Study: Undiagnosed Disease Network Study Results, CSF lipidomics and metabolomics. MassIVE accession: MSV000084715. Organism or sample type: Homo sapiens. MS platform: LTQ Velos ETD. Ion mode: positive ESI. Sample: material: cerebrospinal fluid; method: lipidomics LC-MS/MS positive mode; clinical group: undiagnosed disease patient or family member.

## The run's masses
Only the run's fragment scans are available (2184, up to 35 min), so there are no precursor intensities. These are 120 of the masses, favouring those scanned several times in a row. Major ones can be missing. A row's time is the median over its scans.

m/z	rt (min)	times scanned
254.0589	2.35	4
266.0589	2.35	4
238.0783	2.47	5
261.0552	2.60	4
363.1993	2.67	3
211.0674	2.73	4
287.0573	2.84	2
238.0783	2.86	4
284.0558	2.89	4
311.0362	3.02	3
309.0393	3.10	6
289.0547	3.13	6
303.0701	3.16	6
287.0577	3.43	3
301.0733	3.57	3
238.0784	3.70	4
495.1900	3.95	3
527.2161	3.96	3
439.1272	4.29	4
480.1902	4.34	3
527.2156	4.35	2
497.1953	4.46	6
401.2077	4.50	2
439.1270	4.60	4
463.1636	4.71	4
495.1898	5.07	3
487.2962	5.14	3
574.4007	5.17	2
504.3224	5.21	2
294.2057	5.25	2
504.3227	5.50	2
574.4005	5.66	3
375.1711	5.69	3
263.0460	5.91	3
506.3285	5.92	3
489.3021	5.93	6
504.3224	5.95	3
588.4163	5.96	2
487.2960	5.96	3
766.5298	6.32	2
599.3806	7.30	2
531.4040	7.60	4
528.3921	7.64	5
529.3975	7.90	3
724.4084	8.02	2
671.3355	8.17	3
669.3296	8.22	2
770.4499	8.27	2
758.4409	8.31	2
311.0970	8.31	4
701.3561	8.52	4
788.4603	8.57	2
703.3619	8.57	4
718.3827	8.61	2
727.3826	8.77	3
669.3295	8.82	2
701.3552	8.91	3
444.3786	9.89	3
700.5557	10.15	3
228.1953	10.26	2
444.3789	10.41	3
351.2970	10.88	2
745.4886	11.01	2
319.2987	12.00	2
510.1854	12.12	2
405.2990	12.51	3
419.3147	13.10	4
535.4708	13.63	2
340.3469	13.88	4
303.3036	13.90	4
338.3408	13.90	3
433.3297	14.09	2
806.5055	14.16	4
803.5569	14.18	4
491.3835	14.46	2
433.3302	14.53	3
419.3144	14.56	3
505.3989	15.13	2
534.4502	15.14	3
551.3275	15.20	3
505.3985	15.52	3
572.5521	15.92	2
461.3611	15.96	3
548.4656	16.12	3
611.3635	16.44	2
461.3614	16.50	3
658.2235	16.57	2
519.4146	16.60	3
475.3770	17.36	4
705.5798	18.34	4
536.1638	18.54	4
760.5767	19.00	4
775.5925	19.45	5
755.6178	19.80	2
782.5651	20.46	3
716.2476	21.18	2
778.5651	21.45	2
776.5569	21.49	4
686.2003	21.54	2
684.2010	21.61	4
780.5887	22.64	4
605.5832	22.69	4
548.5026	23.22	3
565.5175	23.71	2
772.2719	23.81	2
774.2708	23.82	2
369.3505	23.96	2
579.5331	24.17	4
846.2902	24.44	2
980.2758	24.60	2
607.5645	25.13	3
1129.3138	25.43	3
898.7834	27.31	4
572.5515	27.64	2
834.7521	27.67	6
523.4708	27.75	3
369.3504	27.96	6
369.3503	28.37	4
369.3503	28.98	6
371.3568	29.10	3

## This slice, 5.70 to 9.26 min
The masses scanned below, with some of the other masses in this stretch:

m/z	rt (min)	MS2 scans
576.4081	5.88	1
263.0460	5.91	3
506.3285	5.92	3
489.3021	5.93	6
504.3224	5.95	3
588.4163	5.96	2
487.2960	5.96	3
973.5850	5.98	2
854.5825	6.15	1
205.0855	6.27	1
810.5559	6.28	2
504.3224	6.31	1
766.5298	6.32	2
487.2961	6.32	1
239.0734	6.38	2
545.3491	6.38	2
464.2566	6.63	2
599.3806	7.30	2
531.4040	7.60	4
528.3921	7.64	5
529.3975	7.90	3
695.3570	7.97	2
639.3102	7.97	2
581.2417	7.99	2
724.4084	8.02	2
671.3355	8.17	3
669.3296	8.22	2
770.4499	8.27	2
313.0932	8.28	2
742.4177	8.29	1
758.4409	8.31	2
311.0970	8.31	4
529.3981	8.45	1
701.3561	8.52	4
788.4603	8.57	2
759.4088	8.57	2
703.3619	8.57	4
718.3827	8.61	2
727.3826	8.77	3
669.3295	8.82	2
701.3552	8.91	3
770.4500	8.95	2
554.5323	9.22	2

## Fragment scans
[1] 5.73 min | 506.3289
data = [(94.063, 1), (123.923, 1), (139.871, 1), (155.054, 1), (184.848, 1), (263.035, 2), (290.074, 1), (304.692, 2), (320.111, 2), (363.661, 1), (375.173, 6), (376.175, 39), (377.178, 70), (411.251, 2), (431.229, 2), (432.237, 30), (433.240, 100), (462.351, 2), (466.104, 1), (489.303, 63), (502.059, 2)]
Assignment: Mass differences fit NH3 to 489.303. Ranked ion formulas (unconfirmed): C29H48NO4S+, score 0.78; C23H49NNaO9+, score 0.20. Assuming C29H48NO4S+: assigned product ions: 489.303 C29H45O4S+, 433.240 C25H37O4S+, 377.178 C21H29O4S+. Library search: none.

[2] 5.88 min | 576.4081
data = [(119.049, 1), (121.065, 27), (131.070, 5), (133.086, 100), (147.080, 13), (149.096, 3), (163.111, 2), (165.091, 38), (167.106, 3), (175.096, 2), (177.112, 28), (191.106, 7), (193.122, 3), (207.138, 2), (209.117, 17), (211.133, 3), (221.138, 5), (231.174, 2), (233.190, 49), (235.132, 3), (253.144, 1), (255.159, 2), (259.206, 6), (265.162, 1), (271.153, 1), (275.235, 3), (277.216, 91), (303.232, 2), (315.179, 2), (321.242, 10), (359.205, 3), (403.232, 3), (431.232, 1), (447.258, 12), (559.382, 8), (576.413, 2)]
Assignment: Tentatively Anapoe-X-114, CC(C)(C)CC(C)(C)c1ccc(OCCOCCOCCOCCOCCOCCOCCOCCO)cc1 (C30H54O9, [M+NH4]+). Estimated probability 0.61. Class: Benzene and substituted derivatives.
Structure candidates for C30H54O9 [M+NH4]+, most likely first: Anapoe-X-114, CC(C)(C)CC(C)(C)c1ccc(OCCOCCOCCOCCOCCOCCOCCOCCO)cc1: 0.61; something else: 0.39
Annotated peaks: 121.065 C8H9O+; 131.070 C6H11O3+; 133.086 C6H13O3+; 147.080 C10H11O+; 165.091 C10H13O2+; 177.112 C8H17O4+; 191.106 C12H15O2+; 209.117 C12H17O3+; 221.138 C10H21O5+; 233.190 C16H25O+; 259.206 C18H27O+; 277.216 C18H29O2+; 447.258 C22H39O9+ (C8H19N lost); 559.382 C30H55O9+ (NH3 lost); 576.413 precursor

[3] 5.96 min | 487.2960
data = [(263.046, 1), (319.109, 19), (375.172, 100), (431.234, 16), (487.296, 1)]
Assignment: Tentatively CC(C)(C)c1cc2c(c(C(C)(C)C)c1)OP(=O)(O)Oc1c(cc(C(C)(C)C)cc1C(C)(C)C)C2 (C29H43O4P, [M+H]+). Estimated probability 0.54. Class: Organic phosphoric acids and derivatives.
Structure candidates for C29H43O4P [M+H]+, most likely first: CC(C)(C)c1cc2c(c(C(C)(C)C)c1)OP(=O)(O)Oc1c(cc(C(C)(C)C)cc1C(C)(C)C)C2: 0.54; CC(C)(C)c1ccc2c(C(C)(C)C)c1Cc1c(C(C)(C)C)ccc(c1C(C)(C)C)OP(=O)(O)O2: 0.04; COP1(=O)Oc2c(cc(C(C)(C)C)cc2C(C)(C)C)-c2cc(C(C)(C)C)cc(C(C)(C)C)c2O1: 0.04; CC(C)(C)c1cc2c(c(C(C)(C)C)c1)Cc1c(cc(C(C)(C)C)cc1C(C)(C)C)OP(=O)(O)O2: 0.04; something else: 0.34
Annotated peaks: 319.109 C17H20O4P+ (C12H24 lost); 375.172 C21H28O4P+ (C8H16 lost); 431.234 C25H36O4P+ (C4H8 lost); 487.296 precursor

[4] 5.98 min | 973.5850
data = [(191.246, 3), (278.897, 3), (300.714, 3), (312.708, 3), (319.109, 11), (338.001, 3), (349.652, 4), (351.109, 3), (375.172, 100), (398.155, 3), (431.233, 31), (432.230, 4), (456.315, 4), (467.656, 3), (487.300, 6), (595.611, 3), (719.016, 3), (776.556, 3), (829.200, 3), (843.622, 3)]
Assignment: Elutes with scan 3, and the two masses fit one molecule, C29H43O4P, as [M+H]+ there and [2M+H]+ here. So this ion is probably C58H87O8P2+.
Annotated peaks: 319.109 C17H20O4P+; 375.172 C21H28O4P+; 431.233 C25H36O4P+; 487.300 C36H39O+

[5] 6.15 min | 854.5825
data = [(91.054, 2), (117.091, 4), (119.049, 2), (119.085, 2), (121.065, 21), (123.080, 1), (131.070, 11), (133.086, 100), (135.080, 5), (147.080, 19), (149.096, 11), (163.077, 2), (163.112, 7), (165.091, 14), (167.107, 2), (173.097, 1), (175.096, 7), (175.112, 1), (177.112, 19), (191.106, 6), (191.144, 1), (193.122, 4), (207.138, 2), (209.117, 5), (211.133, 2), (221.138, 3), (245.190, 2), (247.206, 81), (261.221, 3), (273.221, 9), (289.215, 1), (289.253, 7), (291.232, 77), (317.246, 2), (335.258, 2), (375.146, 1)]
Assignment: [M+NH4]+ of C43H80O15; a weak lead is CCCCCCCCCc1ccc(OCCOCCOCCOCCOCCOCCOCCOCCOCCOCCOCCOCCOCCOCCO)cc1 or something close to it. Estimated probability 0.52. Class: Phenol ethers.
Structure candidates for C43H80O15 [M+NH4]+, most likely first: CCCCCCCCCc1ccc(OCCOCCOCCOCCOCCOCCOCCOCCOCCOCCOCCOCCOCCOCCO)cc1: 0.23; CCC(C)CCC(CC)c1ccc(OCCOCCOCCOCCOCCOCCOCCOCCOCCOCCOCCOCCOCCOCCO)cc1: 0.04; CCCCCCC(C)(C)c1ccc(OCCOCCOCCOCCOCCOCCOCCOCCOCCOCCOCCOCCOCCOCCO)cc1: 0.03; something else: 0.70
Annotated peaks: 117.091 C6H13O2+; 121.065 C8H9O+; 131.070 C6H11O3+; 133.086 C6H13O3+; 135.080 C9H11O+; 147.080 C10H11O+; 149.096 C10H13O+; 163.112 C11H15O+; 165.091 C10H13O2+; 175.096 C8H15O4+; 177.112 C8H17O4+; 191.106 C12H15O2+; 193.122 C12H17O2+; 209.117 C12H17O3+; 247.206 C17H27O+; 273.221 C19H29O+; 289.253 C20H33O+; 291.232 C19H31O2+

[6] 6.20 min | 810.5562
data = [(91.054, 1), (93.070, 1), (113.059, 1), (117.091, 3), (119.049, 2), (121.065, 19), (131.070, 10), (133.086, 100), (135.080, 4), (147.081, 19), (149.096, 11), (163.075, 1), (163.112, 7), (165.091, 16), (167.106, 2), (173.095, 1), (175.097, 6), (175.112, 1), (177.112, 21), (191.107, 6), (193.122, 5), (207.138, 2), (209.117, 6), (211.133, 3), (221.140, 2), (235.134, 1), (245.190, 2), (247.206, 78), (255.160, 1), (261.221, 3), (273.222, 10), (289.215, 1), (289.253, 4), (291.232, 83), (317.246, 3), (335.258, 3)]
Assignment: [M+NH4]+ of C41H76O14; a weak lead is CCCCCCCCCc1ccc(OCCOCCOCCOCCOCCOCCOCCOCCOCCOCCOCCOCCOCCO)cc1 or something close to it. Estimated probability 0.53. Class: Phenol ethers.
Structure candidates for C41H76O14 [M+NH4]+, most likely first: CCCCCCCCCc1ccc(OCCOCCOCCOCCOCCOCCOCCOCCOCCOCCOCCOCCOCCO)cc1: 0.38; CCC(C)CCC(CC)c1ccc(OCCOCCOCCOCCOCCOCCOCCOCCOCCOCCOCCOCCOCCO)cc1: 0.06; CCCCCCC(C)(C)c1ccc(OCCOCCOCCOCCOCCOCCOCCOCCOCCOCCOCCOCCOCCO)cc1: 0.05; CCCCCC(C)(CC)c1ccc(OCCOCCOCCOCCOCCOCCOCCOCCOCCOCCOCCOCCOCCO)cc1: 0.04; something else: 0.47
Annotated peaks: 121.065 C8H9O+; 131.070 C6H11O3+; 133.086 C6H13O3+; 135.080 C9H11O+; 147.081 C10H11O+; 149.096 C10H13O+; 163.112 C11H15O+; 165.091 C10H13O2+; 175.097 C8H15O4+; 177.112 C8H17O4+; 191.107 C12H15O2+; 193.122 C12H17O2+; 209.117 C12H17O3+; 247.206 C17H27O+; 273.222 C19H29O+; 289.253 C20H33O+; 291.232 C19H31O2+

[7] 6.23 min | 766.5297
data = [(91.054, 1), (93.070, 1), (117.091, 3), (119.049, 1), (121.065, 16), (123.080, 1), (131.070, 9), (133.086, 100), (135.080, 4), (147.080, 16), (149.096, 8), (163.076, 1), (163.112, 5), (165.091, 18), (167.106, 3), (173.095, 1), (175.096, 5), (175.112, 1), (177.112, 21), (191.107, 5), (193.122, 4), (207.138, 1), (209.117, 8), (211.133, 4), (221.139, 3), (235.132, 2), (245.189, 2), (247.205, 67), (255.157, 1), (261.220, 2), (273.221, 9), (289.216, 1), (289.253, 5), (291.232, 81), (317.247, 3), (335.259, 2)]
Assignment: [M+NH4]+ of C39H72O13; a weak lead is CCCCCCCCCc1ccc(OCCOCCOCCOCCOCCOCCOCCOCCOCCOCCOCCOCCO)cc1 or something close to it. Estimated probability 0.53. Class: Phenol ethers.
Structure candidates for C39H72O13 [M+NH4]+, most likely first: CCCCCCCCCc1ccc(OCCOCCOCCOCCOCCOCCOCCOCCOCCOCCOCCOCCO)cc1: 0.36; CCC(C)CCC(CC)c1ccc(OCCOCCOCCOCCOCCOCCOCCOCCOCCOCCOCCOCCO)cc1: 0.04; CCCCCCC(C)(C)c1ccc(OCCOCCOCCOCCOCCOCCOCCOCCOCCOCCOCCOCCO)cc1: 0.03; something else: 0.57
Annotated peaks: 121.065 C8H9O+; 131.070 C6H11O3+; 133.086 C6H13O3+; 147.080 C10H11O+; 149.096 C10H13O+; 163.112 C11H15O+; 165.091 C10H13O2+; 175.096 C8H15O4+; 177.112 C8H17O4+; 191.107 C12H15O2+; 193.122 C12H17O2+; 209.117 C12H17O3+; 247.205 C17H27O+; 273.221 C19H29O+; 289.253 C20H33O+; 291.232 C19H31O2+

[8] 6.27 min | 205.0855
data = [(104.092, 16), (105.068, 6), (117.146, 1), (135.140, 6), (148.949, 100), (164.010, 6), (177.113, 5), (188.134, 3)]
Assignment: Tentative composition C12H13O3+. A better scan would help confirm this. Much of the strong signal is not assigned to this ion.

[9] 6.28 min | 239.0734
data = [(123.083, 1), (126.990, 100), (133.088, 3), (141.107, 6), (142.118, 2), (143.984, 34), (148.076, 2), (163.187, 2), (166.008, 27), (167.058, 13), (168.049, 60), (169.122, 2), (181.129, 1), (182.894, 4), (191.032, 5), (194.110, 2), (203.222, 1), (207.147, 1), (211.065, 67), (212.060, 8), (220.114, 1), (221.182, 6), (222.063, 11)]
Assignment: Tentative composition C10H9F2N4O+. Much of the strong signal is not assigned to this ion.

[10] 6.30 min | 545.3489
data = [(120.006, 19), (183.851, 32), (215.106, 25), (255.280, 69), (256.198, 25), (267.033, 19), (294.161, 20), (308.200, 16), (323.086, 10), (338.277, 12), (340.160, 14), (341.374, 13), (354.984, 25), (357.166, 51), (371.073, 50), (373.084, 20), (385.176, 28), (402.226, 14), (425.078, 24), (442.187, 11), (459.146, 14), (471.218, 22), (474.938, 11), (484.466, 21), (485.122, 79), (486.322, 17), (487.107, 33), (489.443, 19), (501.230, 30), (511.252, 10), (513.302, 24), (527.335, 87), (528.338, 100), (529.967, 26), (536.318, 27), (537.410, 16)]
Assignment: Tentative composition C31H50N2O4P+. Another ion of the same compound would help confirm this. Much of the strong signal is not assigned to this ion.

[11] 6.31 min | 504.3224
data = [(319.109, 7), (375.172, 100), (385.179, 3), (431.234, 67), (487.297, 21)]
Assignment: Tentative composition C29H47NO4P+. Estimated probability 0.59.
Structure candidates for C29H43O4P [M+NH4]+, most likely first: CC(C)(C)c1cc2c(c(C(C)(C)C)c1)OP(=O)(O)Oc1c(cc(C(C)(C)C)cc1C(C)(C)C)C2: 0.47; something else: 0.53
Annotated peaks: 319.109 C17H20O4P+ (C12H27N lost); 375.172 C21H28O4P+ (C8H19N lost); 431.234 C25H36O4P+ (C4H11N lost); 487.297 C29H44O4P+ (NH3 lost)

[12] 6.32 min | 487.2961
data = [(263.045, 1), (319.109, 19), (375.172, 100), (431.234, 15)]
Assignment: Tentatively CC(C)(C)c1cc2c(c(C(C)(C)C)c1)OP(=O)(O)Oc1c(cc(C(C)(C)C)cc1C(C)(C)C)C2 (C29H43O4P, [M+H]+). Estimated probability 0.54. Class: Organic phosphoric acids and derivatives.
Structure candidates for C29H43O4P [M+H]+, most likely first: CC(C)(C)c1cc2c(c(C(C)(C)C)c1)OP(=O)(O)Oc1c(cc(C(C)(C)C)cc1C(C)(C)C)C2: 0.54; CC(C)(C)c1ccc2c(C(C)(C)C)c1Cc1c(C(C)(C)C)ccc(c1C(C)(C)C)OP(=O)(O)O2: 0.04; COP1(=O)Oc2c(cc(C(C)(C)C)cc2C(C)(C)C)-c2cc(C(C)(C)C)cc(C(C)(C)C)c2O1: 0.04; CC(C)(C)c1cc2c(c(C(C)(C)C)c1)Cc1c(cc(C(C)(C)C)cc1C(C)(C)C)OP(=O)(O)O2: 0.04; something else: 0.34
Annotated peaks: 319.109 C17H20O4P+ (C12H24 lost); 375.172 C21H28O4P+ (C8H16 lost); 431.234 C25H36O4P+ (C4H8 lost)

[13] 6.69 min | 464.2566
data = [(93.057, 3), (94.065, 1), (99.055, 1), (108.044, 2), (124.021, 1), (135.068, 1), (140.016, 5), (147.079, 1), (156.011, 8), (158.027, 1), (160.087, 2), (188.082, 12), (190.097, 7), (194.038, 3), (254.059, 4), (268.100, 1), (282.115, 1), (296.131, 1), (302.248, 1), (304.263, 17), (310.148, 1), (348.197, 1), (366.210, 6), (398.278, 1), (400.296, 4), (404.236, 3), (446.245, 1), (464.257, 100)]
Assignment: Likely CCCCCCCCCCCCCC(=O)Nc1ccc(S(=O)(=O)Nc2cc(C)on2)cc1 or a close isomer (C24H37N3O4S, [M+H]+). Estimated probability 0.76. Class: Benzene and substituted derivatives.
Annotated peaks: 93.057 C6H7N+•; 94.065 C6H8N+; 99.055 C4H7N2O+; 108.044 C6H6NO+; 140.016 C6H6NOS+; 156.011 C6H6NO2S+; 160.087 C9H10N3+; 188.082 C10H10N3O+; 190.097 C10H12N3O+; 194.038 C8H8N3OS+; 268.100 C13H18NO3S+ (C11H20N2O lost); 282.115 C14H20NO3S+ (C10H18N2O lost); 296.131 C15H22NO3S+ (C9H16N2O lost); 302.248 C20H32NO+ (C4H6N2O3S lost); 304.263 C20H34NO+ (C4H4N2O3S lost); 366.210 C20H32NO3S+ (C4H6N2O lost); 400.296 C24H38N3O2+ (O2S lost); 404.236 C22H34N3O2S+ (C2H4O2 lost); 464.257 precursor

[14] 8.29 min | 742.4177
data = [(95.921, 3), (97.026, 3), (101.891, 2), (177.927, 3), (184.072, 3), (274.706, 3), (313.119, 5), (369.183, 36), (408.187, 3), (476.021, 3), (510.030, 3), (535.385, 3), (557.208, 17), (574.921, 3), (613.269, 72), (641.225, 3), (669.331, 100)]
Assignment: Ranked ion formulas (unconfirmed): C38H66NO9P2+, score 0.10. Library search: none.

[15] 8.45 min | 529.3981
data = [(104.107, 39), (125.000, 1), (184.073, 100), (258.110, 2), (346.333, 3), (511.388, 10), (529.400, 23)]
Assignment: Mass differences fit H2O to 511.388. Ranked ion formulas (unconfirmed): C32H53N2O4+, score 0.77. Top candidate: [M+H]+ of C32H52N2O4. Assuming C32H53N2O4+: assigned product ions: 511.388 C32H51N2O3+, 104.107 C5H14NO+. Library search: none.

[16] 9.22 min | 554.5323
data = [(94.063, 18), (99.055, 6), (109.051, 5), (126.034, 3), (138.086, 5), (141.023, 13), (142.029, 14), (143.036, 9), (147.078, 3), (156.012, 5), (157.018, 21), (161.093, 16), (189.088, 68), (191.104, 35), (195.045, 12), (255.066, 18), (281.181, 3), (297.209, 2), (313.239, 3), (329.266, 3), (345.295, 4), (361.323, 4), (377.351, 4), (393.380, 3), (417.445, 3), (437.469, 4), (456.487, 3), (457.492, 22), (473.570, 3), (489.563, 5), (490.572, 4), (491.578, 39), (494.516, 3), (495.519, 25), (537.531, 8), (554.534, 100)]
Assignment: Low-mass fragments fit 109.051 C4H5N4+, 99.055 C4H7N2O+. No confident formula. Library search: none.

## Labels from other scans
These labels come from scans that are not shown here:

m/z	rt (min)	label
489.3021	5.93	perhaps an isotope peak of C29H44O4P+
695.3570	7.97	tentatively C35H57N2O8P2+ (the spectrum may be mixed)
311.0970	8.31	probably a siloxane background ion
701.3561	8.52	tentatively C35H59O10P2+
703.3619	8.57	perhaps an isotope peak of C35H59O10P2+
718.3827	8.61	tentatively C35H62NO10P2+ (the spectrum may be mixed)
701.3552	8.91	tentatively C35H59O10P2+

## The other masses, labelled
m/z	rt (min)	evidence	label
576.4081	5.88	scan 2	tentatively Anapoe-X-114, C30H54O9 [M+NH4]+, usually a lab contaminant
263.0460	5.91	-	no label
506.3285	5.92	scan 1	no label
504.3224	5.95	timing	probably [M+NH4]+ of the molecule that gives 487.2960 (C29H43O4P), usually a lab contaminant
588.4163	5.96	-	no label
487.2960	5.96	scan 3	tentatively CC(C)(C)c1cc2c(c(C(C)(C)C)c1)OP(=O)(O)Oc1c(cc(C(C)(C)C)cc1C(C)(C)C)C2, C29H43O4P [M+H]+, usually a lab contaminant
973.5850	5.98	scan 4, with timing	probably [2M+H]+ of the molecule that gives 487.2960 (C29H43O4P), usually a lab contaminant
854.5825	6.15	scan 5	tentatively CCCCCCCCCc1ccc(OCCOCCOCCOCCOCCOCCOCCOCCOCCOCCOCCOCCOCCOCCO)cc1 or an isomer, C43H80O15 [M+NH4]+, usually a lab contaminant
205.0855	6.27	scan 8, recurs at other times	tentatively C12H13O3+ (the spectrum may be mixed) (perhaps background, or a peak's tail)
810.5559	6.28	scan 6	tentatively CCCCCCCCCc1ccc(OCCOCCOCCOCCOCCOCCOCCOCCOCCOCCOCCOCCOCCO)cc1 or an isomer, C41H76O14 [M+NH4]+, usually a lab contaminant
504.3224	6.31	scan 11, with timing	probably [M+NH4]+ of the molecule that gives 487.2961 (C29H43O4P), usually a lab contaminant
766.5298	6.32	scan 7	tentatively CCCCCCCCCc1ccc(OCCOCCOCCOCCOCCOCCOCCOCCOCCOCCOCCOCCO)cc1 or an isomer, C39H72O13 [M+NH4]+, usually a lab contaminant
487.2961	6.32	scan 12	tentatively CC(C)(C)c1cc2c(c(C(C)(C)C)c1)OP(=O)(O)Oc1c(cc(C(C)(C)C)cc1C(C)(C)C)C2, C29H43O4P [M+H]+, usually a lab contaminant
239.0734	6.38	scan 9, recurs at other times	tentatively C10H9F2N4O+ (the spectrum may be mixed) (perhaps background, or a peak's tail)
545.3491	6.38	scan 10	tentatively C31H50N2O4P+ (the spectrum may be mixed)
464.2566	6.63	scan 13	likely CCCCCCCCCCCCCC(=O)Nc1ccc(S(=O)(=O)Nc2cc(C)on2)cc1 or an isomer, C24H37N3O4S [M+H]+
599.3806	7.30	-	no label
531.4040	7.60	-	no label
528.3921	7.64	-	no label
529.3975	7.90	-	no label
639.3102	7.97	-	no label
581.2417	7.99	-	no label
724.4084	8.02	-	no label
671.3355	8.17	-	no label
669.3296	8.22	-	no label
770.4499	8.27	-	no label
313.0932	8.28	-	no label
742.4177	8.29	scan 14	no label
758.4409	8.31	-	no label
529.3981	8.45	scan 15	no label
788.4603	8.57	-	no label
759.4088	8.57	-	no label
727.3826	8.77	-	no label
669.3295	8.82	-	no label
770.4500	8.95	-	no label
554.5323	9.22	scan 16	no label

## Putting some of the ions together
- At 5.96 min, 3 masses probably come from one molecule, tentatively CC(C)(C)c1cc2c(c(C(C)(C)C)c1)OP(=O)(O)Oc1c(cc(C(C)(C)C)cc1C(C)(C)C)C2 (C29H43O4P), usually a lab contaminant: 487.2960 [M+H]+, 504.3224 [M+NH4]+ and 973.5850 [2M+H]+.
- At 6.32 min, 2 masses probably come from one molecule, tentatively CC(C)(C)c1cc2c(c(C(C)(C)C)c1)OP(=O)(O)Oc1c(cc(C(C)(C)C)cc1C(C)(C)C)C2 (C29H43O4P), usually a lab contaminant: 487.2961 [M+H]+ and 504.3224 [M+NH4]+.